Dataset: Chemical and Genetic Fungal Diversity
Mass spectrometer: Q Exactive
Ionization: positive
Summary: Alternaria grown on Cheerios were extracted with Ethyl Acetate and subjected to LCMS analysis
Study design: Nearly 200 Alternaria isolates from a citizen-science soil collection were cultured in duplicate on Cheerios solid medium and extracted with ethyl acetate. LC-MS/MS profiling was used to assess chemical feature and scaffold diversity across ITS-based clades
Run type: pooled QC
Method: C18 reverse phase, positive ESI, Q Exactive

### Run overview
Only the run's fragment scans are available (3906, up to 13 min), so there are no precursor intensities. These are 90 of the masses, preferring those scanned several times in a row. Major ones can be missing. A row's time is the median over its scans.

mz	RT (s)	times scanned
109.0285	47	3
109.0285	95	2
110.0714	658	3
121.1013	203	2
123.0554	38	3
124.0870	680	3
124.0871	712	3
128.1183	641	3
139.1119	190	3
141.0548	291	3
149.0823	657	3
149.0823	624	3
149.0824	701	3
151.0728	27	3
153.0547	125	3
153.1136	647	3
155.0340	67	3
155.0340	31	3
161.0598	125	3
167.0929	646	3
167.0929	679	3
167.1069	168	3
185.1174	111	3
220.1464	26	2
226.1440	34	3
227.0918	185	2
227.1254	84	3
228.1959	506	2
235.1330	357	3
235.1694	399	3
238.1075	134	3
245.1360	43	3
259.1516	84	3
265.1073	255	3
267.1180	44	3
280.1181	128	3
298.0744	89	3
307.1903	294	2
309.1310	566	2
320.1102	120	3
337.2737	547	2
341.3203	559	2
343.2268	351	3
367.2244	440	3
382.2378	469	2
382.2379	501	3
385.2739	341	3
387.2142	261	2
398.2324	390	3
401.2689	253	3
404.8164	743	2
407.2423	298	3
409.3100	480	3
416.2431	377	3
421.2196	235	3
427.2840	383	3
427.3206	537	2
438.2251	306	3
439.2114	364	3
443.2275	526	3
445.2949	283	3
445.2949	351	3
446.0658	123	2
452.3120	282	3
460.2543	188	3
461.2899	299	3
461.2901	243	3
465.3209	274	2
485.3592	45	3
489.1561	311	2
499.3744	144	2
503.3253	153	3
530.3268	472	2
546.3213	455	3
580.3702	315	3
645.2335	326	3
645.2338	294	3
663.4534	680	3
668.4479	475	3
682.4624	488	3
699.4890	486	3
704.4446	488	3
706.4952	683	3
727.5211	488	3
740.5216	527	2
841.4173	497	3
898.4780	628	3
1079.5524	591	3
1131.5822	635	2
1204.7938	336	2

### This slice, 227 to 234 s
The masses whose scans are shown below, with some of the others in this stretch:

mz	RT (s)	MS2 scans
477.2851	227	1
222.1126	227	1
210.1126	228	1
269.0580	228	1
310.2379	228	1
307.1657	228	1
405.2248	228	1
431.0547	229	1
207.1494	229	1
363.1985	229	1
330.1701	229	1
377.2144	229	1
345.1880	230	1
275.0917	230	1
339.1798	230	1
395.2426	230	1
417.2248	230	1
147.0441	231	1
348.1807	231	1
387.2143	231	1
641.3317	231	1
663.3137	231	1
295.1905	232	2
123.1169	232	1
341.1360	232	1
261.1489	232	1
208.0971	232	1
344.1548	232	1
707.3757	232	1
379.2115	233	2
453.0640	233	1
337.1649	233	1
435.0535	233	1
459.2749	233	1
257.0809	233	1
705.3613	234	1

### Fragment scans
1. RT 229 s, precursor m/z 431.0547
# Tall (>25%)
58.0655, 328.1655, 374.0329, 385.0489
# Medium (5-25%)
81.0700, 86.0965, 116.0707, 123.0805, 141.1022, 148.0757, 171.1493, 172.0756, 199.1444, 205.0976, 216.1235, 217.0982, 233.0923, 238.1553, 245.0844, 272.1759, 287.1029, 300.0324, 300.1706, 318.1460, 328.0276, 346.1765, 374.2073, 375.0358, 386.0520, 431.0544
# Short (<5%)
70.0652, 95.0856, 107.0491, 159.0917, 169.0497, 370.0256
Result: Tentative composition C19H15N2O8S+. This scan alone may not settle the call.

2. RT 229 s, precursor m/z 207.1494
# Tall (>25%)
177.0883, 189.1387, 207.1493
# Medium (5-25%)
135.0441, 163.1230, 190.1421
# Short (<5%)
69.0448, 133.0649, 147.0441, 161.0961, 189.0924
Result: Tentative composition C12H19N2O+. (p = 0.84).
Peak assignments:
  161.0961 C11H13O+ (CH6N2 lost)
  163.1230 C10H15N2+ (C2H4O lost)
  189.1387 C12H17N2+ (H2O lost)
  207.1493 precursor

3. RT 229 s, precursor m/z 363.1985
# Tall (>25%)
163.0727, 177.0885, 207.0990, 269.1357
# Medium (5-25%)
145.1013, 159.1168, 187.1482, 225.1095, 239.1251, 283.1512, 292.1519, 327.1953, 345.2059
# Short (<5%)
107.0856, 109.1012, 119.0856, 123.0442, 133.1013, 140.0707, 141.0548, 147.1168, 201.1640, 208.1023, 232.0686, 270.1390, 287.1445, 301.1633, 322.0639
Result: Ion C13H27N6O6+, likely [M+H]+ of C13H26N6O6; structure open. (p = 0.91). Class: Organonitrogen compounds.
Peak assignments:
  109.1012 C8H13+
  163.0727 C6H7N6+
  177.0885 C7H9N6+
  232.0686 C6H10N5O5+ (C7H17NO lost)
  269.1357 C10H17N6O3+
  283.1512 C11H19N6O3+
Possible structures for C13H26N6O6 [M+H]+ (probability):
  0.46 COCN(CO)c1nc(N(CO)COC)nc(N(COC)COC)n1
  0.23 COCN(COC)c1nc(N(CO)CO)nc(N(COC)COC)n1
  0.31 not listed

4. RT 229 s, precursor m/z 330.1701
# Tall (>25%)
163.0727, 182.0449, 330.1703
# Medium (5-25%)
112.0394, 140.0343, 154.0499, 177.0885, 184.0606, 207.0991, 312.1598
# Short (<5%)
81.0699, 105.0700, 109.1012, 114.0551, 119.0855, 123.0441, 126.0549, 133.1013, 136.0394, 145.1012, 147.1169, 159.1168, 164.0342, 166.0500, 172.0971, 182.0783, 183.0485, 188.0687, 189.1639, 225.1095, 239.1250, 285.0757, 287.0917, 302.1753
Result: Ion C19H24NO4+, likely [M+H]+ of C19H23NO4; structure open. (p = 0.71).
Peak assignments:
  105.0700 C8H9+
  109.1012 C8H13+
  112.0394 C5H6NO2+
  123.0441 C7H7O2+
  133.1013 C10H13+ (C9H11NO4 lost)
  136.0394 C7H6NO2+ (C12H18O2 lost)
  140.0343 C6H6NO3+ (C13H18O lost)
  147.1169 C11H15+ (C8H9NO4 lost)
  154.0499 C7H8NO3+ (C12H16O lost)
  164.0342 C8H6NO3+ (C11H18O lost)
  172.0971 C8H14NO3+ (C11H10O lost)
  182.0449 C8H8NO4+ (C11H16 lost)
  184.0606 C8H10NO4+ (C11H14 lost)
  189.1639 C14H21+ (C5H3NO4 lost)
  312.1598 C19H22NO3+ (H2O lost)
  330.1703 precursor

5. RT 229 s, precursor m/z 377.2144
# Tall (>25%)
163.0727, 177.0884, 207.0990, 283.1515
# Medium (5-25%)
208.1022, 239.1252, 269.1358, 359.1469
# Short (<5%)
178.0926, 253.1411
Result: C14H28N6O6, [M+H]+, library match (level 2). SMILES COCN(CO)c1nc(N(COC)COC)nc(N(COC)COC)n1.
Peak assignments:
  163.0727 C6H7N6+
  177.0884 C7H9N6+
  207.0990 C8H11N6O+
  283.1515 C11H19N6O3+

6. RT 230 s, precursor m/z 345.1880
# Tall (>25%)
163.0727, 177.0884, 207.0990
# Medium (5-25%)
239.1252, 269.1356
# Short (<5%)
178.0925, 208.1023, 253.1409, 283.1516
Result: Elutes with scan 3, and together they fit one molecule, C13H26N6O6, as [M+H]+ there and [M+H-H2O]+ here. Without that clue: Tentative composition C15H30NaO7+. Another ion of the same compound would help confirm this. (p = 0.65).
Peak assignments:
  239.1252 C11H20NaO4+ (C4H10O3 lost)
  269.1356 C12H22NaO5+ (C3H8O2 lost)

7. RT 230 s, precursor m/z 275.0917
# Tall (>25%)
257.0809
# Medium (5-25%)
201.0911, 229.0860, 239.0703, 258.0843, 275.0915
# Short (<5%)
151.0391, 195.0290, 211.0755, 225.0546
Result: Composition C15H15O5+; not identified further. (p = 1.00). Class: Benzopyrans.
Peak assignments:
  151.0391 C8H7O3+ (C7H8O2 lost)
  201.0911 C13H13O2+ (C2H2O3 lost)
  229.0860 C14H13O3+ (CH2O2 lost)
  239.0703 C15H11O3+ (2 H2O lost)
  257.0809 C15H13O4+ (H2O lost)
  275.0915 precursor

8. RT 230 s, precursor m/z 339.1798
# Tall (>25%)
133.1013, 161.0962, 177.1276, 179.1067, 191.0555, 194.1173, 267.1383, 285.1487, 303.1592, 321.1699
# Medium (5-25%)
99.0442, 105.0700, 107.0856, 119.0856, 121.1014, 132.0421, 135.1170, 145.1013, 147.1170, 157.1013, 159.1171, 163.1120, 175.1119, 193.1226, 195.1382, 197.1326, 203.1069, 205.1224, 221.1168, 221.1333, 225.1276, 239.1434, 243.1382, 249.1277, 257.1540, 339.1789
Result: Composition C18H27O6+; not identified further. (p = 0.98).
Peak assignments:
  99.0442 C5H7O2+
  105.0700 C8H9+
  107.0856 C8H11+
  119.0856 C9H11+
  121.1014 C9H13+
  133.1013 C10H13+
  135.1170 C10H15+
  145.1013 C11H13+ (C7H14O6 lost)
  147.1170 C11H15+ (C7H12O6 lost)
  157.1013 C12H13+ (C6H14O6 lost)
  159.1171 C12H15+ (C6H12O6 lost)
  161.0962 C11H13O+ (C7H14O5 lost)
  163.1120 C11H15O+ (C7H12O5 lost)
  175.1119 C12H15O+ (C6H12O5 lost)
  177.1276 C12H17O+ (C6H10O5 lost)
  179.1067 C11H15O2+ (C7H12O4 lost)
  191.0555 C7H11O6+ (C11H16 lost)
  193.1226 C12H17O2+ (C6H10O4 lost)
  195.1382 C12H19O2+ (C6H8O4 lost)
  197.1326 C15H17+
  203.1069 C13H15O2+ (C5H12O4 lost)
  205.1224 C13H17O2+ (C5H10O4 lost)
  221.1168 C13H17O3+ (C5H10O3 lost)
  221.1333 C17H17+
  225.1276 C16H17O+
  239.1434 C17H19O+
  243.1382 C16H19O2+
  249.1277 C18H17O+
  257.1540 C17H21O2+
  267.1383 C18H19O2+
  285.1487 C18H21O3+ (3 H2O lost)
  303.1592 C18H23O4+ (2 H2O lost)
  321.1699 C18H25O5+ (H2O lost)
  339.1789 precursor

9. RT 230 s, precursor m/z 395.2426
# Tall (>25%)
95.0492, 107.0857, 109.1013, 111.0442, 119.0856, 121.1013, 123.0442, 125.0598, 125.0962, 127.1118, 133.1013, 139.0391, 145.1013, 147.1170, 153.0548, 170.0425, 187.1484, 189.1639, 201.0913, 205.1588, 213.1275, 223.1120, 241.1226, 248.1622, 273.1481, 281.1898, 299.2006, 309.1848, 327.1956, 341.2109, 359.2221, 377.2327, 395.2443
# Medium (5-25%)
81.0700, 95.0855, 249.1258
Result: Composition C22H35O6+; not identified further. (p = 0.99). Class: Prenol lipids.
Peak assignments:
  81.0700 C6H9+
  95.0492 C6H7O+
  95.0855 C7H11+
  107.0857 C8H11+
  109.1013 C8H13+
  111.0442 C6H7O2+
  119.0856 C9H11+
  121.1013 C9H13+
  123.0442 C7H7O2+
  125.0598 C7H9O2+
  125.0962 C8H13O+
  127.1118 C8H15O+
  133.1013 C10H13+
  139.0391 C7H7O3+
  145.1013 C11H13+
  147.1170 C11H15+
  153.0548 C8H9O3+
  187.1484 C14H19+
  189.1639 C14H21+
  201.0913 C13H13O2+
  205.1588 C14H21O+ (C8H14O5 lost)
  213.1275 C15H17O+
  281.1898 C20H25O+
  299.2006 C20H27O2+
  309.1848 C21H25O2+
  327.1956 C21H27O3+
  341.2109 C22H29O3+ (3 H2O lost)
  359.2221 C22H31O4+ (2 H2O lost)
  377.2327 C22H33O5+ (H2O lost)
  395.2443 precursor

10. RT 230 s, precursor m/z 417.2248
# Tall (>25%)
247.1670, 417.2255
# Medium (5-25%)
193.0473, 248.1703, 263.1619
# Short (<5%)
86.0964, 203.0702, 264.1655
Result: Ion C22H34NaO6+, likely [M+Na]+ of C22H34O6; structure open. (p = 0.95). Class: Prenol lipids.
Peak assignments:
  193.0473 C8H10NaO4+
  247.1670 C14H24NaO2+ (C8H10O4 lost)
  263.1619 C14H24NaO3+ (C8H10O3 lost)
  417.2255 precursor
Possible structures for C22H34O6 [M+Na]+ (probability):
  0.44 Guignardone W, COC1CC(O)C2=C(CC3C(C(C)=CCC(O)C(C)(C)O)CCC3(C)O2)C1=O
  0.56 not listed

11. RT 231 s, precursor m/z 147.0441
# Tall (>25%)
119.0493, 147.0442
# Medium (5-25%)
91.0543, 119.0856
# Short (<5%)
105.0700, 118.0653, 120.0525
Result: Composition C9H7O2+; not identified further. (p = 1.00).
Peak assignments:
  91.0543 C7H7+ (C2O2 lost)
  119.0493 C8H7O+ (CO lost)
  147.0442 precursor

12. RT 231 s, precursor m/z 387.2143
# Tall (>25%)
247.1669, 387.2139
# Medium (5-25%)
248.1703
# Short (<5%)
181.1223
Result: Ion C21H32NaO5+, likely [M+Na]+ of C21H32O5; structure open. (p = 0.98).
Peak assignments:
  181.1223 C11H17O2+
  247.1669 C14H24NaO2+ (C7H8O3 lost)
  387.2139 precursor
Possible structures for C21H32O5 [M+Na]+ (probability):
  0.22 Talarolutin B, CC1CC(=O)C2=C(O1)OC1(C)CCC3C(C)(C)C(O)CC(O)C3(C)C1C2
  0.11 Tricycloalternarene 6a, CC(CCC(O)C(C)(C)O)C1=CCC2(C)OC3=C(CC12)C(=O)CCC3O
  0.11 Tricycloalternarene E, CC(CO)CCCC(C)C1=CCC2(C)OC3=C(CC12O)C(=O)C(O)CC3
  0.08 Tricycloalternarene 6b, CC(CCC(O)C(C)(C)O)C1=CCC2(C)OC3=C(CC12)C(=O)C(O)CC3
  0.48 not listed

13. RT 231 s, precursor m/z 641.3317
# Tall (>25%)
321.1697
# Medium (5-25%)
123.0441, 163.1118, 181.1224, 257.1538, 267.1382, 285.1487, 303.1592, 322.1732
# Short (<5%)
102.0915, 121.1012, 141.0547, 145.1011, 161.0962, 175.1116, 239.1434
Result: Composition C36H49O10+; not identified further. (p = 0.93).
Peak assignments:
  123.0441 C7H7O2+
  145.1011 C11H13+
  161.0962 C11H13O+
  163.1118 C11H15O+
  181.1224 C11H17O2+
  257.1538 C17H21O2+
  267.1382 C18H19O2+
  285.1487 C18H21O3+
  303.1592 C18H23O4+
  321.1697 C18H25O5+

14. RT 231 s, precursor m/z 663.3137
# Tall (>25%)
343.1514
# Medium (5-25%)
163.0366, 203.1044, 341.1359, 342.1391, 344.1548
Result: Composition C36H48NaO10+; not identified further. (p = 0.92).
Peak assignments:
  163.0366 C7H8NaO3+
  203.1044 C11H16NaO2+
  341.1359 C18H22NaO5+
  343.1514 C18H24NaO5+

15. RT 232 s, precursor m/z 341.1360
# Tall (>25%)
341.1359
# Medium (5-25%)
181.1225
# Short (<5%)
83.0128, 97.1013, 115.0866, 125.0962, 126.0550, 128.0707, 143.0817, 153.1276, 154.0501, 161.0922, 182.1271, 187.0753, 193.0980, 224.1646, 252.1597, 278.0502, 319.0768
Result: Tentative composition C18H22NaO5+. This scan alone may not settle the call. (p = 0.70).
Peak assignments:
  83.0128 C4H3O2+
  97.1013 C7H13+
  125.0962 C8H13O+
  153.1276 C10H17O+ (C8H5NaO4 lost)
  181.1225 C11H17O2+ (C7H5NaO3 lost)
  187.0753 C12H11O2+ (C6H11NaO3 lost)
  341.1359 precursor

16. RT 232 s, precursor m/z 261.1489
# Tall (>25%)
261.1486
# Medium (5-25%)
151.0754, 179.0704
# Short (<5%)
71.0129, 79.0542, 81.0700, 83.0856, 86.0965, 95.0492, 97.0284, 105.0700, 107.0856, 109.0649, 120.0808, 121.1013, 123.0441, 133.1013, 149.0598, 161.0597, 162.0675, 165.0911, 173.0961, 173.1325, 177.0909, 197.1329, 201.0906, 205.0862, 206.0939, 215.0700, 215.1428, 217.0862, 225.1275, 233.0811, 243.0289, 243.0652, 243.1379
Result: Level 4: C16H21O3+.
Peak assignments:
  71.0129 C3H3O2+ (C13H18O lost)
  79.0542 C6H7+ (C10H14O3 lost)
  81.0700 C6H9+ (C10H12O3 lost)
  83.0856 C6H11+ (C10H10O3 lost)
  95.0492 C6H7O+ (C10H14O2 lost)
  97.0284 C5H5O2+ (C11H16O lost)
  105.0700 C8H9+ (C8H12O3 lost)
  107.0856 C8H11+ (C8H10O3 lost)
  109.0649 C7H9O+ (C9H12O2 lost)
  121.1013 C9H13+ (C7H8O3 lost)
  123.0441 C7H7O2+ (C9H14O lost)
  133.1013 C10H13+ (C6H8O3 lost)
  149.0598 C9H9O2+ (C7H12O lost)
  151.0754 C9H11O2+ (C7H10O lost)
  161.0597 C10H9O2+ (C6H12O lost)
  162.0675 C10H10O2+•
  165.0911 C10H13O2+ (C6H8O lost)
  173.0961 C12H13O+ (C4H8O2 lost)
  173.1325 C13H17+ (C3H4O3 lost)
  177.0909 C11H13O2+ (C5H8O lost)
  179.0704 C10H11O3+ (C6H10 lost)
  197.1329 C15H17+ (CH2O2 + H2O lost)
  201.0906 C13H13O2+ (C3H8O lost)
  205.0862 C12H13O3+ (C4H8 lost)
  206.0939 C12H14O3+•
  215.1428 C15H19O+ (CH2O2 lost)
  217.0862 C13H13O3+ (C3H8 lost)
  225.1275 C16H17O+ (2 H2O lost)
  243.1379 C16H19O2+ (H2O lost)
  261.1486 precursor

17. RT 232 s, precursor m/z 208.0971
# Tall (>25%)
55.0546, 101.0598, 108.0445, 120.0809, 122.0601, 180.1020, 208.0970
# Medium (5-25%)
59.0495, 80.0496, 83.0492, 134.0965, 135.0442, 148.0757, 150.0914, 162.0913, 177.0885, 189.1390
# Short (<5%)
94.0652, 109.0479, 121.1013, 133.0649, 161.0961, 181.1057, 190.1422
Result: Composition C11H14NO3+; not identified further. (p = 0.99).
Peak assignments:
  55.0546 C4H7+ (C7H7NO3 lost)
  59.0495 C3H7O+ (C8H7NO2 lost)
  80.0496 C5H6N+ (C6H8O3 lost)
  83.0492 C5H7O+ (C6H7NO2 lost)
  94.0652 C6H8N+ (C5H6O3 lost)
  101.0598 C5H9O2+ (C6H5NO lost)
  108.0445 C6H6NO+ (C5H8O2 lost)
  120.0809 C8H10N+ (C3H4O3 lost)
  122.0601 C7H8NO+ (C4H6O2 lost)
  134.0965 C9H12N+ (C2H2O3 lost)
  135.0442 C8H7O2+ (C3H7NO lost)
  148.0757 C9H10NO+ (C2H4O2 lost)
  150.0914 C9H12NO+ (C2H2O2 lost)
  162.0913 C10H12NO+ (CH2O2 lost)
  180.1020 C10H14NO2+ (CO lost)
  208.0970 precursor
Possible structures (probability):
  0.06 5-[2-formyl-5-(hydroxymethyl)pyrrol-1-yl]pentanoic acid, O=Cc1ccc(CO)n1CCCCC(=O)O as [M+H-H2O]+ (in silico)
  0.06 CC(C)C1C(=O)OCc2ccc(C=O)n21 as [M+H]+
  0.03 CC(CC(=O)O)Cn1c(C=O)ccc1CO as [M+H-H2O]+ (in silico)
  0.85 not listed

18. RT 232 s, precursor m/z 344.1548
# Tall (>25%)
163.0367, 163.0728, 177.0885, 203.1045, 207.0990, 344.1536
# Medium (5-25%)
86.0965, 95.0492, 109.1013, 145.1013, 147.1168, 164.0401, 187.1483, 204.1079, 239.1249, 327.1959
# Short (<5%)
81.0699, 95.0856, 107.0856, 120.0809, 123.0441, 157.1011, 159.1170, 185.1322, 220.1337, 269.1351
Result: By mass alone: 109.1013 C8H13+, 95.0492 C6H7O+, 86.0965 C5H12N+.

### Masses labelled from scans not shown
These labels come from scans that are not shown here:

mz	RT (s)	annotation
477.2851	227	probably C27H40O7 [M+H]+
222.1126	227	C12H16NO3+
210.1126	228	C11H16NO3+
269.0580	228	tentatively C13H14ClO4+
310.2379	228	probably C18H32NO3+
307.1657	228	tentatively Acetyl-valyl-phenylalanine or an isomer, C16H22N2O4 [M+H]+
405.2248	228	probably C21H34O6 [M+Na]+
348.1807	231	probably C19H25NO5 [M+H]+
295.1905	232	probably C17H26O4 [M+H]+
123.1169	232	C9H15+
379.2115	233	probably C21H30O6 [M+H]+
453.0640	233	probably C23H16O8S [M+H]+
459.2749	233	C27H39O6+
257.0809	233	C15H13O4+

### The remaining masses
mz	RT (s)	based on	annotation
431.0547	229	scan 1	tentatively C19H15N2O8S+
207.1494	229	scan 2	tentatively C12H19N2O+
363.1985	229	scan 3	probably C13H26N6O6 [M+H]+
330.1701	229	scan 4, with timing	probably [M+H-H2O]+ of the molecule that gives 348.1807 (C19H25NO5)
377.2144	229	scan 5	putatively COCN(CO)c1nc(N(COC)COC)nc(N(COC)COC)n1, C14H28N6O6 [M+H]+, usually a lab contaminant
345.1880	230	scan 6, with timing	tentatively C15H30NaO7+, though it may just be [M+H-H2O]+ of the molecule that gives 363.1985 (C13H26N6O6)
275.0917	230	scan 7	C15H15O5+
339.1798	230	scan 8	C18H27O6+
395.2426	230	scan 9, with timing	probably [M+H]+ of the molecule that gives 417.2248 (C22H34O6)
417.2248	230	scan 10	probably C22H34O6 [M+Na]+
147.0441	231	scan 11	C9H7O2+
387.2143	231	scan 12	probably C21H32O5 [M+Na]+
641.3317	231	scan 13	C36H49O10+
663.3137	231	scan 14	C36H48NaO10+
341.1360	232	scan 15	tentatively C18H22NaO5+
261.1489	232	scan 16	C16H21O3+
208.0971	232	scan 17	C11H14NO3+
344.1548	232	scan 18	unassigned
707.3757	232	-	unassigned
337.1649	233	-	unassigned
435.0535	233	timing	probably [M+H-H2O]+ of the molecule that gives 453.0640 (C23H16O8S)
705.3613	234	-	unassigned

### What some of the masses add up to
- At 230 s, 2 masses probably come from one molecule, C22H34O6: 417.2248 [M+Na]+ and 395.2426 [M+H]+.
- At 231 s, 2 masses probably come from one molecule, C19H25NO5: 348.1807 [M+H]+ and 330.1701 [M+H-H2O]+.
- At 233 s, 2 masses probably come from one molecule, C23H16O8S: 453.0640 [M+H]+ and 435.0535 [M+H-H2O]+.